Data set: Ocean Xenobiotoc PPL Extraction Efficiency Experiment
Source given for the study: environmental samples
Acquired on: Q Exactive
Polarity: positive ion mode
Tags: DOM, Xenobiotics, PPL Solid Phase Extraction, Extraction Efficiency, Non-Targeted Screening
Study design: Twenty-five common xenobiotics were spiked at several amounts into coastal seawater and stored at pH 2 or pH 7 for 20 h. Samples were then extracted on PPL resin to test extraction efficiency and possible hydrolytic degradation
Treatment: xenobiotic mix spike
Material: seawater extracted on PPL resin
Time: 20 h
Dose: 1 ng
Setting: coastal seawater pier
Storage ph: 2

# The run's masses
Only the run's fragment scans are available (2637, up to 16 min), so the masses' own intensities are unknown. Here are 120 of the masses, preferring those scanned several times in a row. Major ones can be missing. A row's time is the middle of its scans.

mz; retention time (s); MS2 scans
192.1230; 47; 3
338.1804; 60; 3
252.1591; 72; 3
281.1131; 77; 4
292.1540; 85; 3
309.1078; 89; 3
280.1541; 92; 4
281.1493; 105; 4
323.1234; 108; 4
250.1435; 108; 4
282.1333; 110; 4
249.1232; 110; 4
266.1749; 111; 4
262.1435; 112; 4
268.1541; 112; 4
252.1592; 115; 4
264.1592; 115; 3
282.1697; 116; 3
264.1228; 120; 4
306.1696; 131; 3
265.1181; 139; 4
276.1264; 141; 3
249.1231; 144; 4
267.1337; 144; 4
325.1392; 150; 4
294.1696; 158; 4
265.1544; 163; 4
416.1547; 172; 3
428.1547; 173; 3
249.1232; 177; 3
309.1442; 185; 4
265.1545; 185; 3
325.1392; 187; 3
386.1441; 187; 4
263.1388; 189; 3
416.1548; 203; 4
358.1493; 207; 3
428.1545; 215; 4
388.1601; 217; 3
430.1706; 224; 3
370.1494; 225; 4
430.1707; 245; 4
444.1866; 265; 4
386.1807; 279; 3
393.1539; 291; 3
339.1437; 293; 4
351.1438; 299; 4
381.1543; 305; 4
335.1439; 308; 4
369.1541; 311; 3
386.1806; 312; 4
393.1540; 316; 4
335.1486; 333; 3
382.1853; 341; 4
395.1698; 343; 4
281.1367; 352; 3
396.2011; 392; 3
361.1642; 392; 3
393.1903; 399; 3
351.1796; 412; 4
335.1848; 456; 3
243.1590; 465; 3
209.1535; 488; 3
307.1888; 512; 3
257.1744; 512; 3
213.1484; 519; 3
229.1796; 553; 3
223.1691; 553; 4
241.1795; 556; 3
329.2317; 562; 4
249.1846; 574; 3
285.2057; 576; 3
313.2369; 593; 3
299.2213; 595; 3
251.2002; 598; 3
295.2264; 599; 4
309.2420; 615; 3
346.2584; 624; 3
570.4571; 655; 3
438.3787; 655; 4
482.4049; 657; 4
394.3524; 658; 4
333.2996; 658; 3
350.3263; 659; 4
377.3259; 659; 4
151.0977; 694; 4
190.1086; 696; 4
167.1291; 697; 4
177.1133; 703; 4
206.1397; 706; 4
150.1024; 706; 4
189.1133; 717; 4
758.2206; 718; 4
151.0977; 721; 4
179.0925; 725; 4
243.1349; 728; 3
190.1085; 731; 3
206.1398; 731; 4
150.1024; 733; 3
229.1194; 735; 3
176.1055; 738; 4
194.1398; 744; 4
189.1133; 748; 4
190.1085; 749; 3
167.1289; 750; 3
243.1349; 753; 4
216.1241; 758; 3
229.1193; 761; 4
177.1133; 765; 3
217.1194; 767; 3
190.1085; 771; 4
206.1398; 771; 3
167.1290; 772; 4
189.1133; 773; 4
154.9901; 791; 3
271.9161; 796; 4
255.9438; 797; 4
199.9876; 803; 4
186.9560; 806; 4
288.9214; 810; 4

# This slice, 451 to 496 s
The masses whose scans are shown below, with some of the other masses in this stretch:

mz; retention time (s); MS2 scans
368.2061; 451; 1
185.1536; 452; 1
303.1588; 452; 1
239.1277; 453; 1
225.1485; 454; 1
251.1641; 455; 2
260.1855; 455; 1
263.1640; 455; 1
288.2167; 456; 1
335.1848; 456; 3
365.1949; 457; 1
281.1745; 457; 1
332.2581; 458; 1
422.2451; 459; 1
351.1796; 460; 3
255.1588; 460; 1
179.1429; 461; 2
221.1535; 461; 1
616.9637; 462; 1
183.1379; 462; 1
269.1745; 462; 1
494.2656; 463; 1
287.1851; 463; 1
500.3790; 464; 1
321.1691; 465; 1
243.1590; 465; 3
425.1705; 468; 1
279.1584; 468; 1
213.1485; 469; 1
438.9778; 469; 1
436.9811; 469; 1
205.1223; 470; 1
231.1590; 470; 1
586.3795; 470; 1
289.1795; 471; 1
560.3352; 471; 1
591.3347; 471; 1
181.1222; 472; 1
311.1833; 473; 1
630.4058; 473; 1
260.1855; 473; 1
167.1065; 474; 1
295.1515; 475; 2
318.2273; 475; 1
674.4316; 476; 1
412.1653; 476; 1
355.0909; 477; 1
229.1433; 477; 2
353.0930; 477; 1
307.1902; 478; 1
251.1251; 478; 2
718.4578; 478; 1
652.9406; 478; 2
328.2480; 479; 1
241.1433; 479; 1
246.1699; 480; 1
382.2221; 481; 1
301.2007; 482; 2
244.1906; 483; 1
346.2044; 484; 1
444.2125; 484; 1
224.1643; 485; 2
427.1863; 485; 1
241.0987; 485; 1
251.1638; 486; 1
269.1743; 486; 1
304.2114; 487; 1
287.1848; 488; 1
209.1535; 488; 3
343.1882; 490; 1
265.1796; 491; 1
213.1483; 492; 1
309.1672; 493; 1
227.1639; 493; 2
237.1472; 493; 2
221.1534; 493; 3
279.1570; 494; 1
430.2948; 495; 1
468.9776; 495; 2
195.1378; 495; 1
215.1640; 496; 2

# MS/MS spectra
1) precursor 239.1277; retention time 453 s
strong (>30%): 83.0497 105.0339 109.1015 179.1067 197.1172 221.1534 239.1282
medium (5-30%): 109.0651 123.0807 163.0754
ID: C13H19O4+; most likely C13H18O4 as [M+H]+. No structure assigned. Confidence 0.96.
Fragment ions: 83.0497: C5H7O+; 105.0339: C7H5O+; 109.0651: C7H9O+; 109.1015: C8H13+; 123.0807: C8H11O+; 163.0754: C10H11O2+; 179.1067: C11H15O2+; 197.1172: C11H17O3+; 239.1282: C13H19O4+ precursor

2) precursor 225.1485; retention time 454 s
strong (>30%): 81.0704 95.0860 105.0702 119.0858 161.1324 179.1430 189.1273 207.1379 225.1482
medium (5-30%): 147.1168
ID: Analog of 3,4-Dimethyl-5-pentyl-2-furanpropanoic acid (CCCCCc1oc(CCC(=O)O)c(C)c1C); mass difference -14.0157, -CH2. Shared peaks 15, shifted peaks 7. Likely C13H20O3, observed as [M+H]+. The link is tentative.
Fragment ions: 81.0704: C6H9+; 95.0860: C7H11+; 105.0702: C8H9+; 119.0858: C9H11+; 147.1168: C11H15+; 161.1324: C12H17+; 179.1430: C12H19O+; 189.1273: C13H17O+; 207.1379: C13H19O2+; 225.1482: C13H21O3+ precursor

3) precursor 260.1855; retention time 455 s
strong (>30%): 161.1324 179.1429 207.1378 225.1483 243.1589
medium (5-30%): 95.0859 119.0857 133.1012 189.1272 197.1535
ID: C13H26NO4+; most likely C13H22O4 as [M+NH4]+. No structure assigned. Confidence 0.98.
Fragment ions: 95.0859: C7H11+; 119.0857: C9H11+; 161.1324: C12H17+; 179.1429: C12H19O+; 189.1272: C13H17O+; 197.1535: C12H21O2+; 207.1378: C13H19O2+; 225.1483: C13H21O3+; 243.1589: C13H23O4+

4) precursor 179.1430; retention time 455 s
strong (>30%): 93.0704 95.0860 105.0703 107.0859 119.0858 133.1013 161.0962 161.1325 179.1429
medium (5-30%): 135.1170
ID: Composition C12H19O+; not identified further. Confidence 1.00.
Fragment ions: 93.0704: C7H9+; 95.0860: C7H11+; 105.0703: C8H9+; 107.0859: C8H11+; 119.0858: C9H11+; 135.1170: C10H15+; 161.1325: C12H17+; 179.1429: C12H19O+ precursor

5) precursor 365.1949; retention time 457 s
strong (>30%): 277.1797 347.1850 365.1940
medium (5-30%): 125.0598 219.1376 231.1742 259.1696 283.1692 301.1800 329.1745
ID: Mass differences fit H2O to 347.1850, 2 H2O to 329.1745, CH2O2 + H2O to 301.1800, C6H10O4 to 219.1376. Low-mass fragments fit 125.0598 C7H9O2+. Formula: undetermined. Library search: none.

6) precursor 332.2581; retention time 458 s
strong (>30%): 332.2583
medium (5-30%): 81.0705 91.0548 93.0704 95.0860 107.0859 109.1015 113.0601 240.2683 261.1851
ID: Composition C21H34NO2+; not identified further. This scan alone may not settle the call. Confidence 0.92.
Fragment ions: 81.0705: C6H9+; 91.0548: C7H7+; 93.0704: C7H9+; 95.0860: C7H11+; 107.0859: C8H11+; 109.1015: C8H13+; 113.0601: C6H9O2+; 261.1851: C17H25O2+; 332.2583: C21H34NO2+ precursor

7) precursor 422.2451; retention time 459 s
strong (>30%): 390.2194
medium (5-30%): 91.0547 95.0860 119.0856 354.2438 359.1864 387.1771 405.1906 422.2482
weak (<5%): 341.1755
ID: Mass differences fit CH4O to 390.2194. Low-mass fragments fit 119.0856 C9H11+, 95.0860 C7H11+, 91.0547 C7H7+. Candidate ion formulas, none certain: C23H37NO4P+ 0.13. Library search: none.

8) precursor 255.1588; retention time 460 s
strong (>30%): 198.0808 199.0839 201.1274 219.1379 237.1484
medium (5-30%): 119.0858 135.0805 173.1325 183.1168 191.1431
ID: Composition C14H23O4+; not identified further. Confidence 0.96.
Fragment ions: 119.0858: C9H11+; 135.0805: C9H11O+; 173.1325: C13H17+; 183.1168: C14H15+; 191.1431: C13H19O+; 201.1274: C14H17O+; 219.1379: C14H19O2+; 237.1484: C14H21O3+

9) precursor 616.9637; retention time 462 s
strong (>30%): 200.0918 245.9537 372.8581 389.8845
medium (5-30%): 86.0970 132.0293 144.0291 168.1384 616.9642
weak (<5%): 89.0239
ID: Low-mass fragments fit 168.1384 C10H18NO+, 86.0970 C5H12N+. Possible markers: 86.0970 (leucine or isoleucine immonium). Formula: undetermined. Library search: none.

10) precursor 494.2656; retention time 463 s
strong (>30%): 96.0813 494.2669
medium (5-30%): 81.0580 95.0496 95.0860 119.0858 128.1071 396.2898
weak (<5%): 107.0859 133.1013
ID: Mass differences fit H3PO4 to 396.2898. Low-mass fragments fit 128.1071 C7H14NO+, 119.0858 C9H11+, 96.0813 C6H10N+, 95.0860 C7H11+, 95.0496 C6H7O+. Formula: undetermined. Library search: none.

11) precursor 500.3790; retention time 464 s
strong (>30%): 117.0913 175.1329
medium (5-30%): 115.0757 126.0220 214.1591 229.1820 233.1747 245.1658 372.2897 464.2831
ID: Likely PPG (8), CC(O)COC(C)COC(C)COC(C)COC(C)COC(C)COC(C)COC(C)CO or a close isomer (C24H50O9, [M+NH4]+). Confidence 0.81. Class: Organooxygen compounds.
Ranked candidates for C24H50O9 [M+NH4]+: 21% PPG (8), CC(O)COC(C)COC(C)COC(C)COC(C)COC(C)COC(C)COC(C)CO; 79% something else
Fragment ions: 115.0757: C6H11O2+; 117.0913: C6H13O2+; 175.1329: C9H19O3+; 214.1591: C15H20N+; 233.1747: C12H25O4+

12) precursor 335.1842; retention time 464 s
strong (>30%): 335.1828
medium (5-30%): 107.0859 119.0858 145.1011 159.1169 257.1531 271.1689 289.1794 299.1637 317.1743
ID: Mass differences fit H2O to 317.1743, 2 H2O to 299.1637, CH2O2 to 289.1794, CH2O2 + H2O to 271.1689. Low-mass fragments fit 159.1169 C12H15+, 145.1011 C11H13+, 119.0858 C9H11+, 107.0859 C8H11+. Candidate ion formulas, none certain: C14H28ClN4O3+ 0.17. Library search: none.

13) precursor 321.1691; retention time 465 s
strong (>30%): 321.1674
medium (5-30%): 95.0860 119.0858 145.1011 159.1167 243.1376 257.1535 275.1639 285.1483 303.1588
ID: Mass differences fit H2O to 303.1588, 2 H2O to 285.1483, CH2O2 to 275.1639, CH2O2 + H2O to 257.1535. Low-mass fragments fit 159.1167 C12H15+, 145.1011 C11H13+, 119.0858 C9H11+, 95.0860 C7H11+. Formula: undetermined. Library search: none.

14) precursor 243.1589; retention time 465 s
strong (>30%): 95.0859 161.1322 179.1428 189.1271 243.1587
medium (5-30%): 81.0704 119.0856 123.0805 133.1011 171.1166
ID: C13H23O4+; most likely C13H22O4 as [M+H]+. No structure assigned. Confidence 0.97.
Fragment ions: 81.0704: C6H9+; 95.0859: C7H11+; 119.0856: C9H11+; 123.0805: C8H11O+; 161.1322: C12H17+; 171.1166: C13H15+; 179.1428: C12H19O+; 189.1271: C13H17O+; 243.1587: C13H23O4+ precursor

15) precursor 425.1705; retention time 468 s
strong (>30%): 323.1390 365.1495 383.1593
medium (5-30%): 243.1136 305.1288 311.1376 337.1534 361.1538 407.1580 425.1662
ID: C23H25N2O6+; most likely C23H24N2O6 as [M+H]+. No structure assigned. Confidence 0.85.
Fragment ions: 243.1136: C14H15N2O2+; 305.1288: C19H17N2O2+; 311.1376: C15H21NO6+•; 323.1390: C19H19N2O3+; 361.1538: C19H23NO6+•; 365.1495: C21H21N2O4+

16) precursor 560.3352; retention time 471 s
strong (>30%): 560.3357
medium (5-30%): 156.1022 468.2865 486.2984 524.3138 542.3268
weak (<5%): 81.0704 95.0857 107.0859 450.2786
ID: Mass differences fit H2O to 542.3268. Candidate ion formulas, none certain: C28H51NO8P+ 0.80. Top candidate: [M+H]+ of C28H50NO8P. Under C28H51NO8P+: fragments: 542.3268 C28H49NO7P+, 524.3138 C28H47NO6P+, 486.2984 C25H45NO6P+, 450.2786 C25H41NO4P+, 156.1022 C8H14NO2+, 107.0859 C8H11+, 95.0857 C7H11+, 81.0704 C6H9+. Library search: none.

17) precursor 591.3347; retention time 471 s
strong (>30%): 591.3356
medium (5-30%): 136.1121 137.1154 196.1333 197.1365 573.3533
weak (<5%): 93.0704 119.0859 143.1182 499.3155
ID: Composition C27H52NaO12+; not identified further. This ion alone may not settle the call.

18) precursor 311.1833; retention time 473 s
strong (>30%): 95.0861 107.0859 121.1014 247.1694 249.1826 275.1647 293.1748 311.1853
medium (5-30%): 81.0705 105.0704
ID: Ion formula probably C17H27O5+. Confidence 0.70.
Fragment ions: 81.0705: C6H9+; 95.0861: C7H11+; 105.0704: C8H9+; 107.0859: C8H11+; 247.1694: C16H23O2+; 275.1647: C17H23O3+; 293.1748: C17H25O4+; 311.1853: C17H27O5+ precursor

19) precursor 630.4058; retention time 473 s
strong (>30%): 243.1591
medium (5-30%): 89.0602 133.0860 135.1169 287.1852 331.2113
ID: C29H60NO13+; most likely C29H56O13 as [M+NH4]+. No structure assigned. Confidence 0.88.
Ranked candidates for C29H56O13 [M+NH4]+: 9% O=C(O)CCCCCCCCCC(=O)OCCOCCOCCOCCOCCOCCOCCOCCOCCO (in silico); 3% O=C(CCCCCCCCCC(=O)OCCOCCOCCOCCOCCO)OCCOCCOCCOCCO (in silico); 88% something else
Fragment ions: 89.0602: C4H9O2+; 135.1169: C10H15+; 243.1591: C13H23O4+; 287.1852: C15H27O5+

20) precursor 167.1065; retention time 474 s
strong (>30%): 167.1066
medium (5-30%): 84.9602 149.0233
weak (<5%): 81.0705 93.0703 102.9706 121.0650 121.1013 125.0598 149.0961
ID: Ion formula probably C10H15O2+.

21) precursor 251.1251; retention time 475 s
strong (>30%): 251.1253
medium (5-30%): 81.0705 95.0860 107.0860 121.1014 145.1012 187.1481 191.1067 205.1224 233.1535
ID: C12H20NaO4+; most likely C12H20O4 as [M+Na]+. No structure assigned. This scan alone may not settle the call. Confidence 0.84.
Fragment ions: 81.0705: C6H9+; 95.0860: C7H11+; 107.0860: C8H11+; 145.1012: C11H13+; 191.1067: C12H15O2+; 251.1253: C12H20NaO4+ precursor

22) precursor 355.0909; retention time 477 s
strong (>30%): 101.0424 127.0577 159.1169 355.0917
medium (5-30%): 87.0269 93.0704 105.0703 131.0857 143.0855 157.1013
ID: Low-mass fragments fit 157.1013 C12H13+, 143.0855 C11H11+, 131.0857 C10H11+, 105.0703 C8H9+, 93.0704 C7H9+. Candidate ion formulas, none certain: C19H16FN2O2S+ 0.22. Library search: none.

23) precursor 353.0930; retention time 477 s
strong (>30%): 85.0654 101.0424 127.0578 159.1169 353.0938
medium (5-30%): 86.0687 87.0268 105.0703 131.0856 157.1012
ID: Low-mass fragments fit 157.1012 C12H13+, 131.0856 C10H11+, 105.0703 C8H9+, 85.0654 C5H9O+. Formula: undetermined. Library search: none.

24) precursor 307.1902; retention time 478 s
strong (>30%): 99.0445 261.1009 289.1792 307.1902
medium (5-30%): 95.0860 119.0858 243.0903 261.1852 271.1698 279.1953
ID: Composition C18H27O4+; not identified further. Confidence 1.00.
Fragment ions: 95.0860: C7H11+; 99.0445: C5H7O2+; 119.0858: C9H11+; 261.1852: C17H25O2+; 271.1698: C18H23O2+; 279.1953: C17H27O3+; 307.1902: C18H27O4+ precursor

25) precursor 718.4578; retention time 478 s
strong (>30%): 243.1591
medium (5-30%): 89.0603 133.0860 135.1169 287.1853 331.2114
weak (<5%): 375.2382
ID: C33H68NO15+; most likely C33H64O15 as [M+NH4]+. No structure assigned. Confidence 0.77.
Fragment ions: 89.0603: C4H9O2+; 135.1169: C10H15+; 243.1591: C13H23O4+; 287.1853: C15H27O5+; 331.2114: C17H31O6+; 375.2382: C19H35O7+

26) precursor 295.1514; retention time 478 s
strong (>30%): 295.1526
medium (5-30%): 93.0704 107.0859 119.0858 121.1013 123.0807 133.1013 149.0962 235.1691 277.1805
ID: Composition C14H24NaO5+; not identified further. This ion alone may not settle the call. Confidence 0.97.
Fragment ions: 93.0704: C7H9+; 107.0859: C8H11+; 119.0858: C9H11+; 123.0807: C8H11O+; 149.0962: C10H13O+; 295.1526: C14H24NaO5+ precursor

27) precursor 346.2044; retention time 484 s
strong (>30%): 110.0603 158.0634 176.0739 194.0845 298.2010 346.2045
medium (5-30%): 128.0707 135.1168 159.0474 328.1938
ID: Ion formula probably C17H32NO4S+. Confidence 0.87.
Fragment ions: 110.0603: C6H8NO+; 128.0707: C6H10NO2+; 135.1168: C10H15+; 158.0634: C7H12NOS+; 159.0474: C7H11O2S+; 176.0739: C7H14NO2S+; 194.0845: C7H16NO3S+; 298.2010: C16H28NO4+; 346.2045: C17H32NO4S+ precursor

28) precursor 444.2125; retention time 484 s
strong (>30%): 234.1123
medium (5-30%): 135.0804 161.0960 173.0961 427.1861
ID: [M+NH4]+ of C23H26N2O6, probably CC(C)(c1ccc(OCC2CNC(=O)O2)cc1)c1ccc(OCC2CNC(=O)O2)cc1. Confidence 0.73. Class: Benzene and substituted derivatives.
Ranked candidates for C23H26N2O6 [M+NH4]+: 73% CC(C)(c1ccc(OCC2CNC(=O)O2)cc1)c1ccc(OCC2CNC(=O)O2)cc1; 27% something else
Fragment ions: 135.0804: C9H11O+; 161.0960: C11H13O+; 173.0961: C12H13O+; 234.1123: C13H16NO3+ (*C(C)(C)c1ccc(OCC2CNC(=O)O2)cc1)

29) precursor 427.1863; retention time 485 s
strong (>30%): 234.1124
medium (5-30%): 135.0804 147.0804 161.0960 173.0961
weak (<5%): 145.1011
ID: Elutes with scan 28, and the two masses fit one molecule, C23H26N2O6, as [M+NH4]+ there and [M+H]+ here. [M+H]+ of C23H26N2O6; best candidate, uncertain: CC(C)(c1ccc(OCC2CNC(=O)O2)cc1)c1ccc(OCC2CNC(=O)O2)cc1. Confidence 0.54.
Ranked candidates for C23H26N2O6 [M+H]+: 54% CC(C)(c1ccc(OCC2CNC(=O)O2)cc1)c1ccc(OCC2CNC(=O)O2)cc1; 46% something else
Fragment ions: 135.0804: C9H11O+; 145.1011: C11H13+; 147.0804: C10H11O+; 161.0960: C11H13O+; 173.0961: C12H13O+; 234.1124: C13H16NO3+

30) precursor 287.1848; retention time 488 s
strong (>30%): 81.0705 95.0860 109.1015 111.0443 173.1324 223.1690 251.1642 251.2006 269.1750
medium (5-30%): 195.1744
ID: [M+H]+ of C15H26O5; a weak lead is 4-oxopentadecanedioic acid, O=C(O)CCCCCCCCCCC(=O)CCC(=O)O or something close to it. Confidence 0.51.
Ranked candidates for C15H26O5 [M+H]+: 33% 4-oxopentadecanedioic acid, O=C(O)CCCCCCCCCCC(=O)CCC(=O)O; 67% something else
Fragment ions: 81.0705: C6H9+; 95.0860: C7H11+; 109.1015: C8H13+; 111.0443: C6H7O2+; 173.1324: C13H17+; 195.1744: C13H23O+; 223.1690: C14H23O2+; 251.1642: C15H23O3+; 269.1750: C15H25O4+

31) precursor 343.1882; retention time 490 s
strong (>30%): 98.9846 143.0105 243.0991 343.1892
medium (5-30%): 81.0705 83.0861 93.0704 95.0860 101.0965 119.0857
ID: Ion formula probably C14H32O7P+. This scan alone may not settle the call. Confidence 0.74.
Fragment ions: 81.0705: C6H9+; 83.0861: C6H11+; 93.0704: C7H9+; 95.0860: C7H11+; 98.9846: H4O4P+; 101.0965: C6H13O+; 119.0857: C9H11+; 143.0105: C2H8O5P+; 243.0991: C8H20O6P+; 343.1892: C14H32O7P+ precursor

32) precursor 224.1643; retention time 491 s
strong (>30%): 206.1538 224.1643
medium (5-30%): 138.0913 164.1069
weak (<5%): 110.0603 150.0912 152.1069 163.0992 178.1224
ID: C13H22NO2+; most likely C13H21NO2 as [M+H]+. No structure assigned. Confidence 0.84.
Fragment ions: 110.0603: C6H8NO+; 138.0913: C8H12NO+; 150.0912: C9H12NO+; 152.1069: C9H14NO+; 164.1069: C10H14NO+; 178.1224: C11H16NO+; 206.1538: C13H20NO+; 224.1643: C13H22NO2+ precursor

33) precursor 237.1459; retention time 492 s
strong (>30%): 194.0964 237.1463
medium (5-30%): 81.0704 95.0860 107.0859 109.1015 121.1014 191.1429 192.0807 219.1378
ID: Composition C12H22NaO3+; not identified further. This ion alone may not settle the call.

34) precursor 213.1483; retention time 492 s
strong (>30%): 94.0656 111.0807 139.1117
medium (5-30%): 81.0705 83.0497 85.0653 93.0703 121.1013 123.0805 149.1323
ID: C12H21O3+; most likely C12H20O3 as [M+H]+. No structure assigned. Confidence 0.88.
Fragment ions: 81.0705: C6H9+; 83.0497: C5H7O+; 85.0653: C5H9O+; 93.0703: C7H9+; 111.0807: C7H11O+; 123.0805: C8H11O+; 139.1117: C9H15O+; 149.1323: C11H17+

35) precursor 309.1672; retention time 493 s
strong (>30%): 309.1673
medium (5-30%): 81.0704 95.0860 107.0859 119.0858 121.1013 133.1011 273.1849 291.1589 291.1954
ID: C15H26NaO5+; most likely C15H26O5 as [M+Na]+. No structure assigned. This ion alone may not settle the call. Confidence 0.86.
Fragment ions: 81.0704: C6H9+; 95.0860: C7H11+; 107.0859: C8H11+; 119.0858: C9H11+; 309.1673: C15H26NaO5+ precursor

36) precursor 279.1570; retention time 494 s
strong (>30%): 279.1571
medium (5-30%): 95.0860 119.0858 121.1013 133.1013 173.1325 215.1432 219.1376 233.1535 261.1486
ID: Ion formula probably C14H24NaO4+. Confidence 0.74.
Fragment ions: 95.0860: C7H11+; 119.0858: C9H11+; 173.1325: C13H17+; 219.1376: C14H19O2+; 279.1571: C14H24NaO4+ precursor

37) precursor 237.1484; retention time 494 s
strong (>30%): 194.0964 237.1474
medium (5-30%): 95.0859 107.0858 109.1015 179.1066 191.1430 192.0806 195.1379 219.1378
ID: Composition C14H21O3+; not identified further. Confidence 1.00.
Fragment ions: 95.0859: C7H11+; 107.0858: C8H11+; 109.1015: C8H13+; 179.1066: C11H15O2+; 191.1430: C13H19O+; 195.1379: C12H19O2+; 219.1378: C14H19O2+; 237.1474: C14H21O3+ precursor

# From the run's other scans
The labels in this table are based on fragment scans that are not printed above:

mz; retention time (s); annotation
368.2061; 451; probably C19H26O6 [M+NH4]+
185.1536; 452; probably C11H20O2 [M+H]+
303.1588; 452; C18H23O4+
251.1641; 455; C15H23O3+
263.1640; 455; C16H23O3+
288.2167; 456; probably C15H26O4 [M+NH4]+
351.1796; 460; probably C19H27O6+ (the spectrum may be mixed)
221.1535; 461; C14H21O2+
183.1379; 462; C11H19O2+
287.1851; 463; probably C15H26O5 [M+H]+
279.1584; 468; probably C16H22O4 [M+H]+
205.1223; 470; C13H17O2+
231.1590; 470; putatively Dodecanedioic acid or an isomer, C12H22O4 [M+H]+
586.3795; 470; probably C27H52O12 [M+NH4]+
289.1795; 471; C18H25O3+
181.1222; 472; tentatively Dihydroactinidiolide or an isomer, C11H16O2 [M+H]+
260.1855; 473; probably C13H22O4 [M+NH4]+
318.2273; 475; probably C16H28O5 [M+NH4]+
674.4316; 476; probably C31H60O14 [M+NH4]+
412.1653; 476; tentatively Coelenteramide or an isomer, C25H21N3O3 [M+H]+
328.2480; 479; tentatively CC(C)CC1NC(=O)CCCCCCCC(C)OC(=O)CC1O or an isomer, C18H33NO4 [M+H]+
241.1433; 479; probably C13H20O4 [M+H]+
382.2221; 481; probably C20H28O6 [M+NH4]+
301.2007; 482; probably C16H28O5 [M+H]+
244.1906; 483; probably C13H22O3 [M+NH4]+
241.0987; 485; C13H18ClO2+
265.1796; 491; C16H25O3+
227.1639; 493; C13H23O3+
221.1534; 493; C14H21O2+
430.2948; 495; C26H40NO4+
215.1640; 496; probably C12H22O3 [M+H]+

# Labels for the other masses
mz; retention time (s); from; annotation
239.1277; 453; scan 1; probably C13H18O4 [M+H]+
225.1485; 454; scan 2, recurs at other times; probably C13H20O3 [M+H]+ (perhaps background, or a peak's tail)
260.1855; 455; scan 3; probably C13H22O4 [M+NH4]+
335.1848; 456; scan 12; unassigned
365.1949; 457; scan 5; unassigned
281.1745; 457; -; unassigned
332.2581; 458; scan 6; probably C21H34NO2+
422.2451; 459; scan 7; unassigned
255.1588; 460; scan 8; C14H23O4+
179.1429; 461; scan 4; C12H19O+
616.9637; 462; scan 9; unassigned
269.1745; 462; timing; probably [M+H-H2O]+ of the molecule that gives 287.1851 (C15H26O5)
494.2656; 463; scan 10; unassigned
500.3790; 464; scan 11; likely PPG (8) or an isomer, C24H50O9 [M+NH4]+, usually a lab contaminant
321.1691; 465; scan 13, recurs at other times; unassigned (perhaps background, or a peak's tail)
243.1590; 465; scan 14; probably C13H22O4 [M+H]+
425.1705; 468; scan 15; probably C23H24N2O6 [M+H]+
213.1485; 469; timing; probably [M+H-H2O]+ of the molecule that gives 231.1590 (putatively Dodecanedioic acid or an isomer)
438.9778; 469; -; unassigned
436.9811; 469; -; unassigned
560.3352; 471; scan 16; unassigned
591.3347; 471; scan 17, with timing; probably [M+Na]+ of the molecule that gives 586.3795 (C27H52O12)
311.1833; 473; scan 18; tentatively C17H27O5+
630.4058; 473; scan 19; probably C29H56O13 [M+NH4]+
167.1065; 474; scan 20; tentatively C10H15O2+
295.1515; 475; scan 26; probably C14H24NaO5+
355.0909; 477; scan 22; unassigned
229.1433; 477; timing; probably [M+H]+ of the molecule that gives 251.1251 (C12H20O4)
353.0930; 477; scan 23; unassigned
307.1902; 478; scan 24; C18H27O4+
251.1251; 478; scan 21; probably C12H20O4 [M+Na]+
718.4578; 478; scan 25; probably C33H64O15 [M+NH4]+
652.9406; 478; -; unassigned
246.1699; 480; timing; probably [M+NH4]+ of the molecule that gives 251.1251 (C12H20O4)
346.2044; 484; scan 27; tentatively C17H32NO4S+
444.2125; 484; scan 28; likely CC(C)(c1ccc(OCC2CNC(=O)O2)cc1)c1ccc(OCC2CNC(=O)O2)cc1, C23H26N2O6 [M+NH4]+, usually a lab contaminant
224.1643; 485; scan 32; probably C13H21NO2 [M+H]+
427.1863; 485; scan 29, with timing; probably [M+H]+ of the molecule that gives 444.2125 (C23H26N2O6), usually a lab contaminant
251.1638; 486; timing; probably [M+H-2H2O]+ of the molecule that gives 287.1848 (tentatively 4-oxopentadecanedioic acid or an isomer)
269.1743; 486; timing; probably [M+H-H2O]+ of the molecule that gives 287.1848 (tentatively 4-oxopentadecanedioic acid or an isomer)
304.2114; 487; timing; probably [M+NH4]+ of the molecule that gives 287.1848 (tentatively 4-oxopentadecanedioic acid or an isomer)
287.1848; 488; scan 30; tentatively 4-oxopentadecanedioic acid or an isomer, C15H26O5 [M+H]+
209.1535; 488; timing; probably [M+H-H2O]+ of the molecule that gives 244.1906 (C13H22O3)
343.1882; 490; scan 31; tentatively C14H32O7P+
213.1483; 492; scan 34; probably C12H20O3 [M+H]+
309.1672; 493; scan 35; probably C15H26O5 [M+Na]+
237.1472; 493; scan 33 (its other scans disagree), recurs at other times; probably C12H22NaO3+ (perhaps background, or a peak's tail)
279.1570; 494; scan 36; tentatively C14H24NaO4+
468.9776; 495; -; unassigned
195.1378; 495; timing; probably [M+H-H2O]+ of the molecule that gives 213.1483 (C12H20O3)

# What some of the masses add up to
- At 463 s, 2 masses probably come from one molecule, C15H26O5: 287.1851 [M+H]+ and 269.1745 [M+H-H2O]+.
- At 470 s, 2 masses probably come from one molecule, putatively Dodecanedioic acid or an isomer (C12H22O4): 231.1590 [M+H]+ and 213.1485 [M+H-H2O]+.
- At 470 s, 2 masses probably come from one molecule, C27H52O12: 586.3795 [M+NH4]+ and 591.3347 [M+Na]+.
- At 478 s, 3 masses probably come from one molecule, C12H20O4: 251.1251 [M+Na]+, 229.1433 [M+H]+ and 246.1699 [M+NH4]+.
- At 483 s, 2 masses probably come from one molecule, C13H22O3: 244.1906 [M+NH4]+ and 209.1535 [M+H-H2O]+.
- At 484 s, 2 masses probably come from one molecule, likely CC(C)(c1ccc(OCC2CNC(=O)O2)cc1)c1ccc(OCC2CNC(=O)O2)cc1 (C23H26N2O6), usually a lab contaminant: 444.2125 [M+NH4]+ and 427.1863 [M+H]+.
- At 488 s, 4 masses probably come from one molecule, tentatively 4-oxopentadecanedioic acid or an isomer (C15H26O5): 287.1848 [M+H]+, 304.2114 [M+NH4]+, 269.1743 [M+H-H2O]+ and 251.1638 [M+H-2H2O]+.
- At 492 s, 2 masses probably come from one molecule, C12H20O3: 213.1483 [M+H]+ and 195.1378 [M+H-H2O]+.